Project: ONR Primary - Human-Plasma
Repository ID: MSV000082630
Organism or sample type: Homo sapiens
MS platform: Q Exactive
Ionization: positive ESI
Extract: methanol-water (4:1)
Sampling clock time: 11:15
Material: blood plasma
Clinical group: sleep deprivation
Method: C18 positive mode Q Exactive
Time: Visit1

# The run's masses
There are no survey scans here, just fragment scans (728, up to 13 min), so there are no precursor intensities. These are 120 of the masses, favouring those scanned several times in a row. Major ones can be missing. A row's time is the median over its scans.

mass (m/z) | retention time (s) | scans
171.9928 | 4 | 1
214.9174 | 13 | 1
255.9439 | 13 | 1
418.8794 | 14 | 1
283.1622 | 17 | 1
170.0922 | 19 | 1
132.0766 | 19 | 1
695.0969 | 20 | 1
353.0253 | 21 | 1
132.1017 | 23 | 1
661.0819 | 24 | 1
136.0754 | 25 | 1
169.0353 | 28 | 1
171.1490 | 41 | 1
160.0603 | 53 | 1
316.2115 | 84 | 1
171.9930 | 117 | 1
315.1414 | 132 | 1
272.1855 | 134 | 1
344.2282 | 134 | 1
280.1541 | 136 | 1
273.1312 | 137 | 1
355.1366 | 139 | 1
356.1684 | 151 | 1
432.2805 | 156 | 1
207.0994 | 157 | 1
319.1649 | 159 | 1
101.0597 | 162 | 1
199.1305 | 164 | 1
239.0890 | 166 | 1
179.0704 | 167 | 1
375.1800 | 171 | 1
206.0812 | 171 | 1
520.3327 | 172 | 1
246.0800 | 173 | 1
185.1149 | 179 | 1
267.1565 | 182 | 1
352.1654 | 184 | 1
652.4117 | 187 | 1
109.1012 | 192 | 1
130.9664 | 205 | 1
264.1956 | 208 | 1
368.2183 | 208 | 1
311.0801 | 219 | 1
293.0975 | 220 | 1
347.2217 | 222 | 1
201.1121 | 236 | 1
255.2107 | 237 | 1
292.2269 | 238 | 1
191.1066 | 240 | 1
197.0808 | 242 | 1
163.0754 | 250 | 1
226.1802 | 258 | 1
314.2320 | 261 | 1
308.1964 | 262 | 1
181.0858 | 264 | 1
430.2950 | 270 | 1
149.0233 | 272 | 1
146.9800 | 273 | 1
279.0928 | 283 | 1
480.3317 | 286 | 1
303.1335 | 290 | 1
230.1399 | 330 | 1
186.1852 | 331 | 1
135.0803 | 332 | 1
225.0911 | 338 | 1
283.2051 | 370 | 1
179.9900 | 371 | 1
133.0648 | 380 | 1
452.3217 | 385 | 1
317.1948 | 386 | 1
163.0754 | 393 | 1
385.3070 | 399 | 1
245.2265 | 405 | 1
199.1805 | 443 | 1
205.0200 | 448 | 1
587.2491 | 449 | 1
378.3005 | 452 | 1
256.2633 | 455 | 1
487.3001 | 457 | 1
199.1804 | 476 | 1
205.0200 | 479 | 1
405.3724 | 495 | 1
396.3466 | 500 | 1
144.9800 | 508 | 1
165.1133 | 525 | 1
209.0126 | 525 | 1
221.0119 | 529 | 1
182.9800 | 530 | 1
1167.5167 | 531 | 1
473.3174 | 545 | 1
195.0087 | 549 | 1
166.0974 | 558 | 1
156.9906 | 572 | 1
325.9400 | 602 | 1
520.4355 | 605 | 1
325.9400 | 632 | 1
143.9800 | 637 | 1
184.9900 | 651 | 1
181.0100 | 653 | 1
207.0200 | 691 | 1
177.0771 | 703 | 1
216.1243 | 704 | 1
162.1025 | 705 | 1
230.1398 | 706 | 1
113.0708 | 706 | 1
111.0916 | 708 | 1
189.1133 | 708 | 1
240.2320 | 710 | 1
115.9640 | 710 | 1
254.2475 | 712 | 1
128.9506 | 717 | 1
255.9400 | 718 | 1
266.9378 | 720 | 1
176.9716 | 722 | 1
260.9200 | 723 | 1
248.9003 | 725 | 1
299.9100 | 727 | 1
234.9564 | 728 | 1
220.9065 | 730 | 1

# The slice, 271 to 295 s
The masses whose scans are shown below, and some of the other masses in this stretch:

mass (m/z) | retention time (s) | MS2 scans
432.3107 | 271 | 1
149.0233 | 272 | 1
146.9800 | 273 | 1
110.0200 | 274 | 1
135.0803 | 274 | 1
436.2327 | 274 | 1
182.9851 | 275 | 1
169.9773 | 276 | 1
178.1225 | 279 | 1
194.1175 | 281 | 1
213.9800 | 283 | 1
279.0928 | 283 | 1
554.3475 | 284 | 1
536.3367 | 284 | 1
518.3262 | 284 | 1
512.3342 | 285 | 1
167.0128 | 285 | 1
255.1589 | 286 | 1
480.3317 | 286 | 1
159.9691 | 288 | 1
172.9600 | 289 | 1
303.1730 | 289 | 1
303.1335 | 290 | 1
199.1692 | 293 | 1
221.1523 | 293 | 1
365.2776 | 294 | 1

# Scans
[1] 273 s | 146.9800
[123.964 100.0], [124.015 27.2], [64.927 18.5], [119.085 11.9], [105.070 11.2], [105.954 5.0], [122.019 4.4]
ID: Likely inorganic or metal-containing ion. A better scan would help confirm this.

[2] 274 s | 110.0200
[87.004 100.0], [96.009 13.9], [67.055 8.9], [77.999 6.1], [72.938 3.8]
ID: Likely inorganic or metal-containing ion. A better scan would help confirm this.

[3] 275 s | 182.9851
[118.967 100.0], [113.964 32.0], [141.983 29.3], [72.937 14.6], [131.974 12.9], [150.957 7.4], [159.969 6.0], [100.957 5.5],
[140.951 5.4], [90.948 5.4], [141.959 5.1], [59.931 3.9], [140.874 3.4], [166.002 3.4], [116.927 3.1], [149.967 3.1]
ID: Likely inorganic or metal-containing ion.

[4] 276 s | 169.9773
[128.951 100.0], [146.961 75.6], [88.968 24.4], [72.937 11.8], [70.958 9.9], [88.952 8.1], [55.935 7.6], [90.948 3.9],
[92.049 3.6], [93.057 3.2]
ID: Likely inorganic or metal-containing ion.

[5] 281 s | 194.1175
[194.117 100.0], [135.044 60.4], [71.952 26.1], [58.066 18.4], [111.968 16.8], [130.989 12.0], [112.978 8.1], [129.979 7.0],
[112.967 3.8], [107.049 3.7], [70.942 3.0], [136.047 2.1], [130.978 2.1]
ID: C11H16NO2+; most likely C11H16NO2 as [M]+. No structure assigned.
Chance of each structure for C11H16NO2 [M]+: (4-carboxyphenyl)methyl-trimethylazanium, C[N+](C)(C)Cc1ccc(C(=O)O)cc1 0.48; (3-carboxyphenyl)methyl-trimethylazanium, C[N+](C)(C)Cc1cccc(C(=O)O)c1 0.03; other 0.49
Peaks: 58.066 = C3H8N+; 107.049 = C7H7O+; 135.044 = C8H7O2+; 194.117 = C11H16NO2+ precursor

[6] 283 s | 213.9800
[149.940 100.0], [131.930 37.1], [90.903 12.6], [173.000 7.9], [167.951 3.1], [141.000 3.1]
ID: Likely inorganic or metal-containing ion.

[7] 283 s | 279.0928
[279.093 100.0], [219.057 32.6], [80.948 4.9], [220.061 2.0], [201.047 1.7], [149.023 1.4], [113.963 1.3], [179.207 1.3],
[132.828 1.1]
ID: Ion formula probably C18H16OP+.

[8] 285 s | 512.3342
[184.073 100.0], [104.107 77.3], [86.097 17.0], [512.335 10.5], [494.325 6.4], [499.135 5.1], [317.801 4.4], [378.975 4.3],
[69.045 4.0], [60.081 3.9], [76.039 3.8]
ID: A weak lead: LPC 16:0;O, C24H50NO8P, [M+H]+.
Peaks: 86.097 = C5H12N+; 104.107 = C5H14NO+; 184.073 = C5H15NO4P+; 494.325 = C24H49NO7P+; 512.335 = C24H51NO8P+ precursor

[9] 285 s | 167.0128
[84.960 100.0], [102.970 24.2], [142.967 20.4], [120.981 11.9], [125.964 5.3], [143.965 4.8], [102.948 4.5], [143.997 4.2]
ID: Likely inorganic or metal-containing ion.

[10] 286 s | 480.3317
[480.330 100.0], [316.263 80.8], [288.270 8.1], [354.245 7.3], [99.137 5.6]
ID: Ion formula probably C27H46NO6+.
Peaks: 316.263 = C21H34NO+; 480.330 = C27H46NO6+ precursor

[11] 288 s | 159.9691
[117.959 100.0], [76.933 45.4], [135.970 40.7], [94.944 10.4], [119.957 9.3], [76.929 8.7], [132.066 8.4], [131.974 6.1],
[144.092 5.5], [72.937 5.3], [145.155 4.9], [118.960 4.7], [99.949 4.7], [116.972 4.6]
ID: Likely inorganic or metal-containing ion.

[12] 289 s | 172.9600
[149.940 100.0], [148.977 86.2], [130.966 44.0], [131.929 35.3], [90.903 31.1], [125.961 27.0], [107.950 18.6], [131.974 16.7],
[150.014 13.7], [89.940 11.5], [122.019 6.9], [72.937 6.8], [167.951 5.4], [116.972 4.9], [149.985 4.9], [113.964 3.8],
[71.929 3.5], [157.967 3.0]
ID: Likely inorganic or metal-containing ion.

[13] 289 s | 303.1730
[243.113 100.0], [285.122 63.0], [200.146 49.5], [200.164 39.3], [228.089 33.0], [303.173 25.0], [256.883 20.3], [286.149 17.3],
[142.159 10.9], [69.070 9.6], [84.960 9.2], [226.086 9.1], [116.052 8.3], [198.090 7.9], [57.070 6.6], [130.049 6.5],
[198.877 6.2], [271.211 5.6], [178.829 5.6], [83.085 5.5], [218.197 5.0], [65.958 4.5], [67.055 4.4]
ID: Ion formula C14H27N2O3S+; adduct and structure open. A better scan would help confirm this. Much of the strong signal is not assigned to this ion.

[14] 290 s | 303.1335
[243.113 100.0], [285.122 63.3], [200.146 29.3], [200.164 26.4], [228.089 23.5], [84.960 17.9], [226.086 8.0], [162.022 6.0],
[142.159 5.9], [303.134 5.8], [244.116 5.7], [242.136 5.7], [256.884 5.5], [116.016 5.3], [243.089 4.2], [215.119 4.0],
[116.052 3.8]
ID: C16H19N2O4+; most likely C16H18N2O4 as [M+H]+. No structure assigned.
Chance of each structure for C16H18N2O4 [M+H]+: C=CC1=C(C)C(=CC2=C(C)C(CCC(=O)O)C(=O)N2)NC1=O 0.07; C=CC1=C(C)C(=O)NC1=CC1=C(C)C(CCC(=O)O)C(=O)N1 0.05; other 0.88
Peaks: 226.086 = C14H12NO2+; 228.089 = C13H12N2O2+•; 243.113 = C14H15N2O2+; 285.122 = C16H17N2O3+; 303.134 = C16H19N2O4+ precursor

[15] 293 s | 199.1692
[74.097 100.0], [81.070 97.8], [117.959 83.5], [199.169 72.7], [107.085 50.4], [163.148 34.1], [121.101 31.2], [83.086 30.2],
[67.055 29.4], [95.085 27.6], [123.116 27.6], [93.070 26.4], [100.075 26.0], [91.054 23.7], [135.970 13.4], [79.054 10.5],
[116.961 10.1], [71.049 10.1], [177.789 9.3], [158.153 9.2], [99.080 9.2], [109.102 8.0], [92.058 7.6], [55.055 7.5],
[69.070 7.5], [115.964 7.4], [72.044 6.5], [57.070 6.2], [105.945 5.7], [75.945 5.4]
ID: C12H23O2+; most likely C12H22O2 as [M+H]+. No structure assigned.
Peaks: 55.055 = C4H7+; 57.070 = C4H9+; 67.055 = C5H7+; 69.070 = C5H9+; 71.049 = C4H7O+; 79.054 = C6H7+; 81.070 = C6H9+; 83.086 = C6H11+; 91.054 = C7H7+; 93.070 = C7H9+; 95.085 = C7H11+; 99.080 = C6H11O+; 107.085 = C8H11+; 109.102 = C8H13+; 121.101 = C9H13+; 123.116 = C9H15+; 163.148 = C12H19+; 199.169 = C12H23O2+ precursor

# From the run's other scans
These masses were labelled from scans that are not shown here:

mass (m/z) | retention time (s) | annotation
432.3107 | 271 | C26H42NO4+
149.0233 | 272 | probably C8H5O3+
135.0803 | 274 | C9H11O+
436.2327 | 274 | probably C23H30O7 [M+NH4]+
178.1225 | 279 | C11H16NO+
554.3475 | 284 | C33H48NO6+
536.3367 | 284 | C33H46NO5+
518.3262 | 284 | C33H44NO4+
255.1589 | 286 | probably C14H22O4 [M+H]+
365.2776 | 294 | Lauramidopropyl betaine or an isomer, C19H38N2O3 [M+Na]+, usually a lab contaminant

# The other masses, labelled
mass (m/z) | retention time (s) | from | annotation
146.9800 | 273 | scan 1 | probably an inorganic or metal-containing ion
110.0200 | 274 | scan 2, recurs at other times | probably an inorganic or metal-containing ion (perhaps background, or a peak's tail)
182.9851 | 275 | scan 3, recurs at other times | probably an inorganic or metal-containing ion (perhaps background, or a peak's tail)
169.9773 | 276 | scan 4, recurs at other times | probably an inorganic or metal-containing ion (perhaps background, or a peak's tail)
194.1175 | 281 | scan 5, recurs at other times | probably C11H16NO2 [M]+ (perhaps background, or a peak's tail)
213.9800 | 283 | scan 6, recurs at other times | probably an inorganic or metal-containing ion (perhaps background, or a peak's tail)
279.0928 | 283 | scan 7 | tentatively C18H16OP+
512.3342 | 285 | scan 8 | tentatively LPC 16:0;O, C24H50NO8P [M+H]+
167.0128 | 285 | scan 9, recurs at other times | probably an inorganic or metal-containing ion (perhaps background, or a peak's tail)
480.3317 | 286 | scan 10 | tentatively C27H46NO6+
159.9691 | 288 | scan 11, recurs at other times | probably an inorganic or metal-containing ion (perhaps background, or a peak's tail)
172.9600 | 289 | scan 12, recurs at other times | probably an inorganic or metal-containing ion (perhaps background, or a peak's tail)
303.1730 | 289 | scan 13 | probably C14H27N2O3S+ (the spectrum may be mixed)
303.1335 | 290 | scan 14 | probably C16H18N2O4 [M+H]+
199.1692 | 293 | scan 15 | probably C12H22O2 [M+H]+
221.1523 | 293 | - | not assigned